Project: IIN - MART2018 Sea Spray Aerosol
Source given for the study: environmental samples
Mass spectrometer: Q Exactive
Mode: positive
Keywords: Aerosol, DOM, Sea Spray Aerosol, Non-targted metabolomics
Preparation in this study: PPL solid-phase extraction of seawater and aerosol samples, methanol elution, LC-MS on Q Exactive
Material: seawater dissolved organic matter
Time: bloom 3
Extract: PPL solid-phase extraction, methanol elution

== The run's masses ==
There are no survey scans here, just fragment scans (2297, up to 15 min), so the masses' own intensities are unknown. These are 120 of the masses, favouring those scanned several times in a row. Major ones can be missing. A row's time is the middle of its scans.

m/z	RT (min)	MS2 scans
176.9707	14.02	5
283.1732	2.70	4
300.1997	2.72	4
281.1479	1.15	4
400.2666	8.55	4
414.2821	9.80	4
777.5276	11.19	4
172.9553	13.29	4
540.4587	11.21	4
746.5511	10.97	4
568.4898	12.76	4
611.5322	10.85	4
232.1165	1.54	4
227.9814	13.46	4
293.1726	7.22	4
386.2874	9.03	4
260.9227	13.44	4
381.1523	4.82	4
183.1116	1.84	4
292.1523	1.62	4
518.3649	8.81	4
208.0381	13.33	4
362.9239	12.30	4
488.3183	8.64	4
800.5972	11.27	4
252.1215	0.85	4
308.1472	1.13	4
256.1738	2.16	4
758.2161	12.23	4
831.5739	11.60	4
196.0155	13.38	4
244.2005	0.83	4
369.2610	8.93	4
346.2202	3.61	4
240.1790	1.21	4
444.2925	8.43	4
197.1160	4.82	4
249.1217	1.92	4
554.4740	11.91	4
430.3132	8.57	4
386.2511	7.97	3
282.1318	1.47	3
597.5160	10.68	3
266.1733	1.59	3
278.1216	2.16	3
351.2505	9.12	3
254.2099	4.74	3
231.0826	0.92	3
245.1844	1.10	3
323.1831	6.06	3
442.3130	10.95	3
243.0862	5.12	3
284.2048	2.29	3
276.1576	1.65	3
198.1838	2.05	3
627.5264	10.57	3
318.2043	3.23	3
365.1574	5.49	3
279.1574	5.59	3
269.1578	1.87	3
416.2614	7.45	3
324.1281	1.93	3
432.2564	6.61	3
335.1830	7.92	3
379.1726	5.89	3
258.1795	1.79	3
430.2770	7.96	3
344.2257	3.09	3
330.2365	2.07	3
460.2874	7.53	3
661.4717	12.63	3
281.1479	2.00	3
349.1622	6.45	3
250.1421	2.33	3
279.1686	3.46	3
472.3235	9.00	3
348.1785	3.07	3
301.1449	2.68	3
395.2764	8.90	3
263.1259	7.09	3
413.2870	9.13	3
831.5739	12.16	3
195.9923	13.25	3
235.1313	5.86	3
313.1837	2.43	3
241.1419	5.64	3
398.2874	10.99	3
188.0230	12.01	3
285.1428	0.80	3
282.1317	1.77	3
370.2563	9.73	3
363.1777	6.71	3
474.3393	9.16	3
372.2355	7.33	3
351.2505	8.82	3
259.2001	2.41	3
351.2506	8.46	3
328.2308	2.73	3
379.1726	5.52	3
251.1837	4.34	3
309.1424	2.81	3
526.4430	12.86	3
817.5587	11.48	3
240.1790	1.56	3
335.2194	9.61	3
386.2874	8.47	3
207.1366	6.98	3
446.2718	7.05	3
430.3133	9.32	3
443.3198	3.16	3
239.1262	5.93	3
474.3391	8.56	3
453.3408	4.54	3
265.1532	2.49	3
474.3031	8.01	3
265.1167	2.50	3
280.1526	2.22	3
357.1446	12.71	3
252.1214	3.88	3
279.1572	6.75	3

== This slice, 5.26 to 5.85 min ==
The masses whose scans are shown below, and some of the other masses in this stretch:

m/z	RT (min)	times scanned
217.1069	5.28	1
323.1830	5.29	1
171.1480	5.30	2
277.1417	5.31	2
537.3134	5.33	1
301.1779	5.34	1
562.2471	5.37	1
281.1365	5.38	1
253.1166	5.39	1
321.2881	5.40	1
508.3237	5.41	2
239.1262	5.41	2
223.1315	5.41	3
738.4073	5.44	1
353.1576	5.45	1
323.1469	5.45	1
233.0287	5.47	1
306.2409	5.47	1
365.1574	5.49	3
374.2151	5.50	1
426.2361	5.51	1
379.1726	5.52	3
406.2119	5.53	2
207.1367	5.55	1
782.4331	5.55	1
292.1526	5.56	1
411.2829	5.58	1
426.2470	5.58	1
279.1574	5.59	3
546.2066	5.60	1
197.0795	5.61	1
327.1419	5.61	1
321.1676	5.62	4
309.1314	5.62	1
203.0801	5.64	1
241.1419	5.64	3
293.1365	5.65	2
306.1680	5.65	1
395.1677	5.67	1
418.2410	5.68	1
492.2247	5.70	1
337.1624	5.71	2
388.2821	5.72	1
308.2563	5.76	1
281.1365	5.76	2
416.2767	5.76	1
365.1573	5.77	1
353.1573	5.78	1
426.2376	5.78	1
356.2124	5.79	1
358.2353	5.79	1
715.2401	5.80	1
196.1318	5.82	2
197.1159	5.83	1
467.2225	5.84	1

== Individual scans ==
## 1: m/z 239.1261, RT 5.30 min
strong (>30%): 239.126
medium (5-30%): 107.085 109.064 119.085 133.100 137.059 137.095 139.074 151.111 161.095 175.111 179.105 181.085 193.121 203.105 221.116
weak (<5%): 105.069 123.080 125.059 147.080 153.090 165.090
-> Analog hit: artemisinin | CC1CCC2C(C)C(=O)OC3OC4(C)CCC1C32OO4 | [M+H-H2O]+ | delta -26.0157 | -C2H2. Ion formula C13H19O4+. The link is tentative.
Annotated peaks: m/z 105.069 C8H9+ | m/z 107.085 C8H11+ | m/z 109.064 C7H9O+ | m/z 119.085 C9H11+ | m/z 123.080 C8H11O+ | m/z 125.059 C7H9O2+ | m/z 133.100 C10H13+ | m/z 137.095 C9H13O+ | m/z 139.074 C8H11O2+ | m/z 147.080 C10H11O+ (C3H8O3 lost) | m/z 151.111 C10H15O+ (C3H4O3 lost) | m/z 153.090 C9H13O2+ (C4H6O2 lost) | m/z 161.095 C11H13O+ (C2H6O3 lost) | m/z 165.090 C10H13O2+ (C3H6O2 lost) | m/z 175.111 C12H15O+ (CH2O2 + H2O lost) | m/z 179.105 C11H15O2+ (C2H4O2 lost) | m/z 181.085 C10H13O3+ (C3H6O lost) | m/z 193.121 C12H17O2+ (CH2O2 lost) | m/z 203.105 C13H15O2+ (2 H2O lost) | m/z 221.116 C13H17O3+ (H2O lost) | m/z 239.126 C13H19O4+ precursor

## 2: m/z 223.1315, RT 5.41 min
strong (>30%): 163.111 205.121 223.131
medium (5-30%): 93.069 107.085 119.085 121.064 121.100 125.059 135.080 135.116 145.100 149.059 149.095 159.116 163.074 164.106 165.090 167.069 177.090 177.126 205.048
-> Ion formula C13H19O3+; adduct and structure open.
Annotated peaks: m/z 93.069 C7H9+ | m/z 107.085 C8H11+ | m/z 119.085 C9H11+ | m/z 121.064 C8H9O+ | m/z 121.100 C9H13+ | m/z 125.059 C7H9O2+ (C6H10O lost) | m/z 135.080 C9H11O+ (C4H8O2 lost) | m/z 135.116 C10H15+ (C3H4O3 lost) | m/z 145.100 C11H13+ (C2H6O3 lost) | m/z 149.059 C9H9O2+ (C4H10O lost) | m/z 149.095 C10H13O+ (C3H6O2 lost) | m/z 159.116 C12H15+ (CH2O2 + H2O lost) | m/z 163.074 C10H11O2+ (C3H8O lost) | m/z 163.111 C11H15O+ (C2H4O2 lost) | m/z 165.090 C10H13O2+ (C3H6O lost) | m/z 167.069 C9H11O3+ (C4H8 lost) | m/z 177.090 C11H13O2+ (C2H6O lost) | m/z 177.126 C12H17O+ (CH2O2 lost) | m/z 205.121 C13H17O2+ (H2O lost) | m/z 223.131 C13H19O3+ precursor

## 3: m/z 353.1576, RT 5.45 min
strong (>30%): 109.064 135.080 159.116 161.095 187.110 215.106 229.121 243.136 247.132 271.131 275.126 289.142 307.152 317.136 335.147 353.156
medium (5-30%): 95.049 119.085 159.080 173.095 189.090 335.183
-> C18H25O7+; most likely C18H24O7 as [M+H]+. No structure assigned.
Annotated peaks: m/z 95.049 C6H7O+ | m/z 109.064 C7H9O+ | m/z 119.085 C9H11+ | m/z 135.080 C9H11O+ | m/z 159.080 C11H11O+ | m/z 159.116 C12H15+ | m/z 161.095 C11H13O+ | m/z 173.095 C12H13O+ | m/z 187.110 C13H15O+ | m/z 189.090 C12H13O2+ | m/z 215.106 C14H15O2+ | m/z 229.121 C15H17O2+ | m/z 243.136 C16H19O2+ | m/z 247.132 C15H19O3+ | m/z 271.131 C17H19O3+ | m/z 275.126 C16H19O4+ (C2H6O3 lost) | m/z 289.142 C17H21O4+ (CH2O2 + H2O lost) | m/z 307.152 C17H23O5+ (CH2O2 lost) | m/z 317.136 C18H21O5+ (2 H2O lost) | m/z 335.147 C18H23O6+ (H2O lost) | m/z 353.156 C18H25O7+ precursor

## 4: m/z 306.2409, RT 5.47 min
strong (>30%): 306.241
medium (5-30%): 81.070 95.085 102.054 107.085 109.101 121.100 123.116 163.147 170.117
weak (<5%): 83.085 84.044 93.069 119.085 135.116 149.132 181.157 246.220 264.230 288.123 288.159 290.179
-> Ion formula C19H32NO2+; adduct and structure open.
Annotated peaks: m/z 81.070 C6H9+ | m/z 83.085 C6H11+ | m/z 84.044 C4H6NO+ | m/z 93.069 C7H9+ | m/z 95.085 C7H11+ | m/z 102.054 C4H8NO2+ | m/z 107.085 C8H11+ | m/z 109.101 C8H13+ | m/z 119.085 C9H11+ | m/z 121.100 C9H13+ | m/z 123.116 C9H15+ | m/z 135.116 C10H15+ | m/z 149.132 C11H17+ | m/z 163.147 C12H19+ | m/z 170.117 C9H16NO2+ | m/z 181.157 C12H21O+ | m/z 246.220 C17H28N+ (C2H4O2 lost) | m/z 264.230 C17H30NO+ (C2H2O lost) | m/z 306.241 C19H32NO2+ precursor

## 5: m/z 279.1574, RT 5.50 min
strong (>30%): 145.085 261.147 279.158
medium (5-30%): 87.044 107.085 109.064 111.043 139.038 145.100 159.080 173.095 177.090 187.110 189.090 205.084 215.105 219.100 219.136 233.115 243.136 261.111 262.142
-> Ion formula C16H23O4+; adduct and structure open.
Annotated peaks: m/z 87.044 C4H7O2+ | m/z 107.085 C8H11+ | m/z 109.064 C7H9O+ | m/z 111.043 C6H7O2+ | m/z 139.038 C7H7O3+ | m/z 145.085 C7H13O3+ | m/z 145.100 C11H13+ | m/z 159.080 C11H11O+ | m/z 173.095 C12H13O+ | m/z 177.090 C11H13O2+ | m/z 187.110 C13H15O+ (C3H8O3 lost) | m/z 189.090 C12H13O2+ (C4H10O2 lost) | m/z 205.084 C12H13O3+ (C4H10O lost) | m/z 215.105 C14H15O2+ | m/z 219.100 C13H15O3+ (C3H8O lost) | m/z 219.136 C14H19O2+ (C2H4O2 lost) | m/z 233.115 C14H17O3+ (C2H6O lost) | m/z 243.136 C16H19O2+ (2 H2O lost) | m/z 261.147 C16H21O3+ (H2O lost) | m/z 279.158 C16H23O4+ precursor

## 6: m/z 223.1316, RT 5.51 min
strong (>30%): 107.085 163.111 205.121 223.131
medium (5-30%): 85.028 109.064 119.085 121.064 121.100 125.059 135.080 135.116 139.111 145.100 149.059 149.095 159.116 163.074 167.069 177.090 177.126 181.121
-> Ion formula C13H19O3+; adduct and structure open.
Annotated peaks: m/z 85.028 C4H5O2+ | m/z 107.085 C8H11+ | m/z 109.064 C7H9O+ | m/z 119.085 C9H11+ | m/z 121.064 C8H9O+ | m/z 121.100 C9H13+ | m/z 125.059 C7H9O2+ (C6H10O lost) | m/z 135.080 C9H11O+ (C4H8O2 lost) | m/z 135.116 C10H15+ (C3H4O3 lost) | m/z 139.111 C9H15O+ (C4H4O2 lost) | m/z 145.100 C11H13+ (C2H6O3 lost) | m/z 149.059 C9H9O2+ (C4H10O lost) | m/z 149.095 C10H13O+ (C3H6O2 lost) | m/z 159.116 C12H15+ (CH2O2 + H2O lost) | m/z 163.074 C10H11O2+ (C3H8O lost) | m/z 163.111 C11H15O+ (C2H4O2 lost) | m/z 167.069 C9H11O3+ (C4H8 lost) | m/z 177.090 C11H13O2+ (C2H6O lost) | m/z 177.126 C12H17O+ (CH2O2 lost) | m/z 181.121 C11H17O2+ (C2H2O lost) | m/z 205.121 C13H17O2+ (H2O lost) | m/z 223.131 C13H19O3+ precursor

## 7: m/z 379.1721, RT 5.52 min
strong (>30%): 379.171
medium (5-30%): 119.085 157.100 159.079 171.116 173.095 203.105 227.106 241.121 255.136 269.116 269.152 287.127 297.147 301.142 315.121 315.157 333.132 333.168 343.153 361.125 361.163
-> C20H27O7+; most likely C20H26O7 as [M+H]+. No structure assigned.
Annotated peaks: m/z 119.085 C9H11+ | m/z 157.100 C12H13+ | m/z 159.079 C11H11O+ | m/z 171.116 C13H15+ | m/z 173.095 C12H13O+ | m/z 203.105 C13H15O2+ | m/z 227.106 C15H15O2+ | m/z 241.121 C16H17O2+ | m/z 255.136 C17H19O2+ | m/z 269.116 C17H17O3+ | m/z 269.152 C18H21O2+ | m/z 287.127 C17H19O4+ (C3H8O3 lost) | m/z 297.147 C19H21O3+ | m/z 301.142 C18H21O4+ (C2H6O3 lost) | m/z 315.121 C18H19O5+ | m/z 315.157 C19H23O4+ (CH2O2 + H2O lost) | m/z 333.132 C18H21O6+ (C2H6O lost) | m/z 333.168 C19H25O5+ (CH2O2 lost) | m/z 343.153 C20H23O5+ (2 H2O lost) | m/z 361.163 C20H25O6+ (H2O lost) | m/z 379.171 C20H27O7+ precursor

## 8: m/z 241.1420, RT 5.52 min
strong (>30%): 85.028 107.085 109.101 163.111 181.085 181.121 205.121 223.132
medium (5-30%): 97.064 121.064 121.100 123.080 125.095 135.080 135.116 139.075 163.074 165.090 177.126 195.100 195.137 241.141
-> C13H21O4+; most likely C13H20O4 as [M+H]+. No structure assigned.
Annotated peaks: m/z 85.028 C4H5O2+ | m/z 97.064 C6H9O+ | m/z 107.085 C8H11+ | m/z 109.101 C8H13+ | m/z 121.064 C8H9O+ | m/z 121.100 C9H13+ | m/z 123.080 C8H11O+ | m/z 125.095 C8H13O+ | m/z 135.080 C9H11O+ | m/z 135.116 C10H15+ | m/z 139.075 C8H11O2+ | m/z 163.074 C10H11O2+ | m/z 163.111 C11H15O+ (C2H6O3 lost) | m/z 165.090 C10H13O2+ (C3H8O2 lost) | m/z 177.126 C12H17O+ (CH2O2 + H2O lost) | m/z 181.085 C10H13O3+ (C3H8O lost) | m/z 181.121 C11H17O2+ (C2H4O2 lost) | m/z 195.100 C11H15O3+ (C2H6O lost) | m/z 195.137 C12H19O2+ (CH2O2 lost) | m/z 205.121 C13H17O2+ (2 H2O lost) | m/z 223.132 C13H19O3+ (H2O lost) | m/z 241.141 C13H21O4+ precursor

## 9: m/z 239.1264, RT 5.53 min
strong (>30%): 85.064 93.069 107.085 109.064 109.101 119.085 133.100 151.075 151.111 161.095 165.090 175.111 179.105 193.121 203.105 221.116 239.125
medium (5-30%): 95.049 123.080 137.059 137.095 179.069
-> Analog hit: artemisinin | CC1CCC2C(C)C(=O)OC3OC4(C)CCC1C32OO4 | [M+H-H2O]+ | delta -26.0157 | -C2H2. That gives C13H19O4+. The scaffold is a hypothesis.
Annotated peaks: m/z 93.069 C7H9+ | m/z 95.049 C6H7O+ | m/z 107.085 C8H11+ | m/z 109.064 C7H9O+ | m/z 119.085 C9H11+ | m/z 123.080 C8H11O+ | m/z 133.100 C10H13+ | m/z 137.095 C9H13O+ | m/z 151.075 C9H11O2+ (C4H8O2 lost) | m/z 151.111 C10H15O+ (C3H4O3 lost) | m/z 161.095 C11H13O+ (C2H6O3 lost) | m/z 165.090 C10H13O2+ (C3H6O2 lost) | m/z 175.111 C12H15O+ (CH2O2 + H2O lost) | m/z 179.105 C11H15O2+ (C2H4O2 lost) | m/z 193.121 C12H17O2+ (CH2O2 lost) | m/z 203.105 C13H15O2+ (2 H2O lost) | m/z 221.116 C13H17O3+ (H2O lost) | m/z 239.125 C13H19O4+ precursor

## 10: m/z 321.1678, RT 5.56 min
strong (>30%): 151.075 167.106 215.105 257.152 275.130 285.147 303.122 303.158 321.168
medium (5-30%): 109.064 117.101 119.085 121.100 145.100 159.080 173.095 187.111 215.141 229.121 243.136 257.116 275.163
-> Ion formula C18H25O5+; adduct and structure open.
Annotated peaks: m/z 109.064 C7H9O+ | m/z 119.085 C9H11+ | m/z 121.100 C9H13+ | m/z 145.100 C11H13+ | m/z 151.075 C9H11O2+ | m/z 159.080 C11H11O+ | m/z 167.106 C10H15O2+ | m/z 173.095 C12H13O+ | m/z 187.111 C13H15O+ | m/z 215.105 C14H15O2+ | m/z 215.141 C15H19O+ | m/z 229.121 C15H17O2+ (C3H8O3 lost) | m/z 243.136 C16H19O2+ (C2H6O3 lost) | m/z 257.116 C16H17O3+ | m/z 257.152 C17H21O2+ (CH2O2 + H2O lost) | m/z 285.147 C18H21O3+ (2 H2O lost) | m/z 303.158 C18H23O4+ (H2O lost) | m/z 321.168 C18H25O5+ precursor

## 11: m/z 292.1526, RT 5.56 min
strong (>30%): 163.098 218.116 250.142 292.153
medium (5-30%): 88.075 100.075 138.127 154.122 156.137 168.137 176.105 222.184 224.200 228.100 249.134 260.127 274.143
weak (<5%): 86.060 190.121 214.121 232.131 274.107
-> C16H22NO4+; most likely C16H21NO4 as [M+H]+. No structure assigned.
Annotated peaks: m/z 86.060 C4H8NO+ | m/z 88.075 C4H10NO+ | m/z 100.075 C5H10NO+ | m/z 138.127 C9H16N+ | m/z 154.122 C9H16NO+ | m/z 156.137 C9H18NO+ | m/z 163.098 C10H13NO+• | m/z 168.137 C10H18NO+ | m/z 176.105 C11H14NO+ | m/z 190.121 C12H16NO+ | m/z 214.121 C14H16NO+ (C2H6O3 lost) | m/z 218.116 C13H16NO2+ (C3H6O2 lost) | m/z 228.100 C14H14NO2+ | m/z 232.131 C14H18NO2+ (C2H4O2 lost) | m/z 249.134 C14H19NO3+• | m/z 250.142 C14H20NO3+ (C2H2O lost) | m/z 260.127 C15H18NO3+ (CH4O lost) | m/z 292.153 C16H22NO4+ precursor

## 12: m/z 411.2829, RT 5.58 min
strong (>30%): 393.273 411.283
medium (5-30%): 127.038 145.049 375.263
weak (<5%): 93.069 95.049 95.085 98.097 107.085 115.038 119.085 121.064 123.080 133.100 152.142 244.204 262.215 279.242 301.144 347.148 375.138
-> C22H39N2O5+; most likely C22H38N2O5 as [M+H]+. No structure assigned.
Annotated peaks: m/z 93.069 C7H9+ | m/z 107.085 C8H11+ | m/z 115.038 C5H7O3+ | m/z 127.038 C6H7O3+ | m/z 145.049 C6H9O4+ | m/z 244.204 C17H26N+ | m/z 262.215 C17H28NO+ | m/z 393.273 C22H37N2O4+ (H2O lost) | m/z 411.283 C22H39N2O5+ precursor

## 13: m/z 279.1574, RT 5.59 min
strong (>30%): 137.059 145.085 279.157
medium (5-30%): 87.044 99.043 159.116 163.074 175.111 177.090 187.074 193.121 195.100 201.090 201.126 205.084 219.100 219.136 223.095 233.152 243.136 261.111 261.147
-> Ion formula C16H23O4+; adduct and structure open.
Annotated peaks: m/z 87.044 C4H7O2+ | m/z 99.043 C5H7O2+ | m/z 137.059 C8H9O2+ | m/z 145.085 C7H13O3+ | m/z 159.116 C12H15+ | m/z 163.074 C10H11O2+ | m/z 175.111 C12H15O+ | m/z 177.090 C11H13O2+ | m/z 193.121 C12H17O2+ (C4H6O2 lost) | m/z 195.100 C11H15O3+ (C5H8O lost) | m/z 201.090 C13H13O2+ | m/z 201.126 C14H17O+ (C2H6O3 lost) | m/z 205.084 C12H13O3+ (C4H10O lost) | m/z 219.100 C13H15O3+ (C3H8O lost) | m/z 219.136 C14H19O2+ (C2H4O2 lost) | m/z 223.095 C12H15O4+ (C4H8 lost) | m/z 233.152 C15H21O2+ (CH2O2 lost) | m/z 243.136 C16H19O2+ (2 H2O lost) | m/z 261.147 C16H21O3+ (H2O lost) | m/z 279.157 C16H23O4+ precursor

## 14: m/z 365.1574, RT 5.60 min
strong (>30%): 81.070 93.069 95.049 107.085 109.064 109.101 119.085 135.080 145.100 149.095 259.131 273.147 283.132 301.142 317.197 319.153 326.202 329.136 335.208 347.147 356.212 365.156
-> C19H25O7+; most likely C19H24O7 as [M+H]+. No structure assigned.
Annotated peaks: m/z 81.070 C6H9+ | m/z 93.069 C7H9+ | m/z 95.049 C6H7O+ | m/z 107.085 C8H11+ | m/z 109.064 C7H9O+ | m/z 109.101 C8H13+ | m/z 119.085 C9H11+ | m/z 135.080 C9H11O+ | m/z 145.100 C11H13+ | m/z 149.095 C10H13O+ | m/z 259.131 C16H19O3+ | m/z 273.147 C17H21O3+ (C2H4O4 lost) | m/z 283.132 C18H19O3+ | m/z 301.142 C18H21O4+ (CH2O2 + H2O lost) | m/z 319.153 C18H23O5+ (CH2O2 lost) | m/z 329.136 C19H21O5+ (2 H2O lost) | m/z 347.147 C19H23O6+ (H2O lost) | m/z 365.156 C19H25O7+ precursor

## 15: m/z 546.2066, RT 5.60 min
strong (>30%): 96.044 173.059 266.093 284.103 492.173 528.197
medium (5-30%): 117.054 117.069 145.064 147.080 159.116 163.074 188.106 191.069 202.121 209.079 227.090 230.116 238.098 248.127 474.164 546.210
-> Neutral losses: H2O to 528.197. Fragments with one fitting formula: 159.116 C12H15+, 117.069 C9H9+, 117.054 C5H9O3+, 96.044 C5H6NO+. Tentative formulas, best first: C29H33NNaO8+ 0.48; C24H37NO11P+ 0.44. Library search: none.

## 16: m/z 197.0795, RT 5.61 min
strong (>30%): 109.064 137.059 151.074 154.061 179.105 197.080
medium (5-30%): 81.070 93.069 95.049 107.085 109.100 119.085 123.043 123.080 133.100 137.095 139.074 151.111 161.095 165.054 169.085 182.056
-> Ion formula C10H13O4+; adduct and structure open.
Annotated peaks: m/z 81.070 C6H9+ | m/z 93.069 C7H9+ | m/z 95.049 C6H7O+ | m/z 107.085 C8H11+ (C2H2O4 lost) | m/z 109.064 C7H9O+ (C3H4O3 lost) | m/z 109.100 C8H13+ (C2O4 lost) | m/z 119.085 C9H11+ (CH2O4 lost) | m/z 123.043 C7H7O2+ (C3H6O2 lost) | m/z 123.080 C8H11O+ (C2H2O3 lost) | m/z 137.059 C8H9O2+ (C2H4O2 lost) | m/z 139.074 C8H11O2+ (C2H2O2 lost) | m/z 151.074 C9H11O2+ (CH2O2 lost) | m/z 154.061 C8H10O3+• | m/z 165.054 C9H9O3+ (CH4O lost) | m/z 169.085 C9H13O3+ (CO lost) | m/z 182.056 C9H10O4+• | m/z 197.080 C10H13O4+ precursor

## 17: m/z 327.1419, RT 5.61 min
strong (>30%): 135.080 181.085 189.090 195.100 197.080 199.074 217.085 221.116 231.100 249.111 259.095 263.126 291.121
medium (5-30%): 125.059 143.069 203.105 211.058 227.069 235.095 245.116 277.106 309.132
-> C16H23O7+; most likely C16H22O7 as [M+H]+. No structure assigned.
Annotated peaks: m/z 125.059 C7H9O2+ | m/z 135.080 C9H11O+ | m/z 143.069 C7H11O3+ | m/z 181.085 C10H13O3+ | m/z 189.090 C12H13O2+ | m/z 195.100 C11H15O3+ | m/z 197.080 C10H13O4+ | m/z 199.074 C13H11O2+ | m/z 203.105 C13H15O2+ | m/z 211.058 C10H11O5+ | m/z 217.085 C13H13O3+ | m/z 221.116 C13H17O3+ | m/z 227.069 C14H11O3+ | m/z 231.100 C14H15O3+ | m/z 235.095 C13H15O4+ (C3H8O3 lost) | m/z 245.116 C15H17O3+ | m/z 249.111 C14H17O4+ (C2H6O3 lost) | m/z 259.095 C15H15O4+ | m/z 263.126 C15H19O4+ (CH2O2 + H2O lost) | m/z 277.106 C15H17O5+ | m/z 291.121 C16H19O5+ (2 H2O lost) | m/z 309.132 C16H21O6+ (H2O lost)
Possible structures for C16H22O7 [M+H]+ (probability): 0.13 COC1=C(OC)C(=O)C(CCC(C)(O)CCC(=O)O)=C(C)C1=O (in silico) | 0.04 Boletunone A, COCC1=CCC2(C)C(O)C3C(C)COC(=O)C3OC2(O)C1=O | 0.83 other

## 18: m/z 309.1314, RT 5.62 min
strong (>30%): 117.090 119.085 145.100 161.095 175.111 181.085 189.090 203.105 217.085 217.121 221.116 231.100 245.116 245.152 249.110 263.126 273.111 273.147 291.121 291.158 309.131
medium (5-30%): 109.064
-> Comes out with scan 17, and together they fit one molecule, C16H22O7, as [M+H]+ there and [M+H-H2O]+ here. So this ion is probably C16H21O6+.
Annotated peaks: m/z 109.064 C7H9O+ | m/z 117.090 C6H13O2+ | m/z 119.085 C9H11+ | m/z 145.100 C11H13+ | m/z 161.095 C11H13O+ | m/z 175.111 C12H15O+ | m/z 181.085 C10H13O3+ | m/z 189.090 C12H13O2+ | m/z 203.105 C13H15O2+ | m/z 217.085 C13H13O3+ (C3H8O3 lost) | m/z 217.121 C14H17O2+ (C2H4O4 lost) | m/z 221.116 C13H17O3+ (C3H4O3 lost) | m/z 231.100 C14H15O3+ (C2H6O3 lost) | m/z 245.116 C15H17O3+ (CH2O2 + H2O lost) | m/z 249.110 C14H17O4+ (C2H4O2 lost) | m/z 263.126 C15H19O4+ (CH2O2 lost) | m/z 273.111 C16H17O4+ (2 H2O lost) | m/z 291.121 C16H19O5+ (H2O lost) | m/z 309.131 C16H21O6+ precursor

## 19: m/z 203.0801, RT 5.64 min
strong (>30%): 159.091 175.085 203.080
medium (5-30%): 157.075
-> C11H11N2O2+; most likely C11H10N2O2 as [M+H]+. No structure assigned.
Annotated peaks: m/z 157.075 C10H9N2+ (CH2O2 lost) | m/z 159.091 C10H11N2+ (CO2 lost) | m/z 175.085 C10H11N2O+ (CO lost) | m/z 203.080 C11H11N2O2+ precursor
Possible structures for C11H10N2O2 [M+H]+ (probability): 0.29 6,7-dimethylquinoxaline-2-carboxylic acid, Cc1cc2ncc(C(=O)O)nc2cc1C | 0.71 other

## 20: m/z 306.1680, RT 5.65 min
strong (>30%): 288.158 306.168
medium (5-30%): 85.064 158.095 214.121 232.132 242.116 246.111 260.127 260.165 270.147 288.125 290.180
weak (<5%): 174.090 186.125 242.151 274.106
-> Ion formula C17H24NO4+; adduct and structure open.
Annotated peaks: m/z 85.064 C5H9O+ | m/z 158.095 C11H12N+ | m/z 174.090 C11H12NO+ | m/z 214.121 C14H16NO+ (C3H8O3 lost) | m/z 232.132 C14H18NO2+ (C3H6O2 lost) | m/z 242.116 C15H16NO2+ | m/z 246.111 C14H16NO3+ (C3H8O lost) | m/z 260.127 C15H18NO3+ (C2H6O lost) | m/z 270.147 C17H20NO2+ (2 H2O lost) | m/z 288.158 C17H22NO3+ (H2O lost) | m/z 306.168 C17H24NO4+ precursor
Possible structures for C17H23NO4 [M+H]+ (probability): 0.15 CCC1C2OC(=O)C(C)C2C2=CC(=O)N3CCCCC1C23O | 0.07 CCC1C2OC(=O)C(C)C2C23CCN4CCC=CC1(O2)C43O (in silico) | 0.06 CC1=CC(C2CCC3C4C(CCCN23)OC(=O)C4C)OC1=O | 0.06 CCC1C2=C3N(CCCC2)C(=O)CC3(O)C2C(C)C(=O)OC12 | 0.66 other

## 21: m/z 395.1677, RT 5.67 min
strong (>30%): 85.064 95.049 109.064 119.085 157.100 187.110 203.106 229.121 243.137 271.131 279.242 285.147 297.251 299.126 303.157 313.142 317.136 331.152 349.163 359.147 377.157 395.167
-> C20H27O8+; most likely C20H26O8 as [M+H]+. No structure assigned.
Annotated peaks: m/z 85.064 C5H9O+ | m/z 95.049 C6H7O+ | m/z 109.064 C7H9O+ | m/z 119.085 C9H11+ | m/z 157.100 C12H13+ | m/z 187.110 C13H15O+ | m/z 203.106 C13H15O2+ | m/z 229.121 C15H17O2+ | m/z 243.137 C16H19O2+ | m/z 271.131 C17H19O3+ | m/z 285.147 C18H21O3+ | m/z 299.126 C18H19O4+ | m/z 303.157 C18H23O4+ (C2H4O4 lost) | m/z 313.142 C19H21O4+ | m/z 317.136 C18H21O5+ (C2H6O3 lost) | m/z 331.152 C19H23O5+ (CH2O2 + H2O lost) | m/z 349.163 C19H25O6+ (CH2O2 lost) | m/z 359.147 C20H23O6+ (2 H2O lost) | m/z 377.157 C20H25O7+ (H2O lost) | m/z 395.167 C20H27O8+ precursor

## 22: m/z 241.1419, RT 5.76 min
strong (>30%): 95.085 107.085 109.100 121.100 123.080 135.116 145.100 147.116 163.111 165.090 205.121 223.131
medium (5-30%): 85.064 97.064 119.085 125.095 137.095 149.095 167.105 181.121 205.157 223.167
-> Ion formula C13H21O4+; adduct and structure open.
Annotated peaks: m/z 85.064 C5H9O+ | m/z 95.085 C7H11+ | m/z 97.064 C6H9O+ | m/z 107.085 C8H11+ | m/z 109.100 C8H13+ | m/z 119.085 C9H11+ | m/z 121.100 C9H13+ | m/z 123.080 C8H11O+ | m/z 125.095 C8H13O+ | m/z 135.116 C10H15+ | m/z 137.095 C9H13O+ | m/z 145.100 C11H13+ | m/z 147.116 C11H15+ (C2H6O4 lost) | m/z 149.095 C10H13O+ (C3H8O3 lost) | m/z 163.111 C11H15O+ (C2H6O3 lost) | m/z 165.090 C10H13O2+ (C3H8O2 lost) | m/z 167.105 C10H15O2+ (C3H6O2 lost) | m/z 181.121 C11H17O2+ (C2H4O2 lost) | m/z 205.121 C13H17O2+ (2 H2O lost) | m/z 223.131 C13H19O3+ (H2O lost)

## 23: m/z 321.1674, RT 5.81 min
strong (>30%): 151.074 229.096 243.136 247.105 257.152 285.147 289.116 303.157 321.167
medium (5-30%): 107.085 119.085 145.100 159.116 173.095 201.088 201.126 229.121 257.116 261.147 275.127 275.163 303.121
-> Ion formula C18H25O5+; adduct and structure open.
Annotated peaks: m/z 107.085 C8H11+ | m/z 119.085 C9H11+ | m/z 145.100 C11H13+ | m/z 151.074 C9H11O2+ | m/z 159.116 C12H15+ | m/z 173.095 C12H13O+ | m/z 201.126 C14H17O+ | m/z 229.121 C15H17O2+ (C3H8O3 lost) | m/z 243.136 C16H19O2+ (C2H6O3 lost) | m/z 257.116 C16H17O3+ | m/z 257.152 C17H21O2+ (CH2O2 + H2O lost) | m/z 261.147 C16H21O3+ (C2H4O2 lost) | m/z 275.127 C16H19O4+ (C2H6O lost) | m/z 275.163 C17H23O3+ (CH2O2 lost) | m/z 285.147 C18H21O3+ (2 H2O lost) | m/z 303.157 C18H23O4+ (H2O lost) | m/z 321.167 C18H25O5+ precursor

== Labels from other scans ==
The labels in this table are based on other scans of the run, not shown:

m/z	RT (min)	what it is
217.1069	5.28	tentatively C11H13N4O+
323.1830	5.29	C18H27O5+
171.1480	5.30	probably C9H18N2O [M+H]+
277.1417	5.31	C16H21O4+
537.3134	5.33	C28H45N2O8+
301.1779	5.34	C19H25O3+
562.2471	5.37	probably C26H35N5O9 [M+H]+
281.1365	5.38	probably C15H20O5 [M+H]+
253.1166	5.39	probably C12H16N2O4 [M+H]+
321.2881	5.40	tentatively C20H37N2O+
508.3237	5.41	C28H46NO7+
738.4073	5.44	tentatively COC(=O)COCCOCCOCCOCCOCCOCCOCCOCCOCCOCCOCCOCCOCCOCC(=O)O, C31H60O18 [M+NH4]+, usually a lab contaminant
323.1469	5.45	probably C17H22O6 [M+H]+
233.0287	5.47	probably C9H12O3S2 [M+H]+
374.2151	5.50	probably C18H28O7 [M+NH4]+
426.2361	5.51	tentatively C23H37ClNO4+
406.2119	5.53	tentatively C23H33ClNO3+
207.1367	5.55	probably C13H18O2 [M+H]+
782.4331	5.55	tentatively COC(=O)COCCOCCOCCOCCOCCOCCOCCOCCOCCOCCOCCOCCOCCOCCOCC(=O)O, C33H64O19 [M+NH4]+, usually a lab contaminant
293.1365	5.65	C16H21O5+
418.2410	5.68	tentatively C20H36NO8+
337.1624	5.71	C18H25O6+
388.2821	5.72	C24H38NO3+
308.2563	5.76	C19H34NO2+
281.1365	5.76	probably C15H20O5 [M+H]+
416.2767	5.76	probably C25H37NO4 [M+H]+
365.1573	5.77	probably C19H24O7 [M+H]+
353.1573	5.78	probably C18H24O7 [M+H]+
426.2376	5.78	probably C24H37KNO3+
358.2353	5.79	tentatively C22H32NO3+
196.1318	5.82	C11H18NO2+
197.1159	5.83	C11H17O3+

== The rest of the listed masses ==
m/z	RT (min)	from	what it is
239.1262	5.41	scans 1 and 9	C13H19O4+
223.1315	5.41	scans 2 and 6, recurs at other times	C13H19O3+ (perhaps background, or a peak's tail)
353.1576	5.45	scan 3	probably C18H24O7 [M+H]+
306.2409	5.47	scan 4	C19H32NO2+
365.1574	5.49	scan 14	probably C19H24O7 [M+H]+
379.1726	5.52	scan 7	probably C20H26O7 [M+H]+
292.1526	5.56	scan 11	probably C16H21NO4 [M+H]+
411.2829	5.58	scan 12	probably C22H38N2O5 [M+H]+
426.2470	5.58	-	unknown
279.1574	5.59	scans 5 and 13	C16H23O4+
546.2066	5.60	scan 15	unknown
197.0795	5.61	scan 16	C10H13O4+
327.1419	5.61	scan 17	probably C16H22O7 [M+H]+
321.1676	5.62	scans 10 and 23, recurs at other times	C18H25O5+ (perhaps background, or a peak's tail)
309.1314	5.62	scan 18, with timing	probably [M+H-H2O]+ of the molecule that gives 327.1419 (C16H22O7)
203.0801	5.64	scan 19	probably C11H10N2O2 [M+H]+
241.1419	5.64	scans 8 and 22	probably C13H20O4 [M+H]+
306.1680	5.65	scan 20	C17H24NO4+
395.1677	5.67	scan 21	probably C20H26O8 [M+H]+
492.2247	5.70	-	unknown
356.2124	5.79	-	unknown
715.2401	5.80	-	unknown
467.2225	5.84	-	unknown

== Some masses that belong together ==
- At 5.61 min, 2 masses probably come from one molecule, C16H22O7: 327.1419 [M+H]+ and 309.1314 [M+H-H2O]+.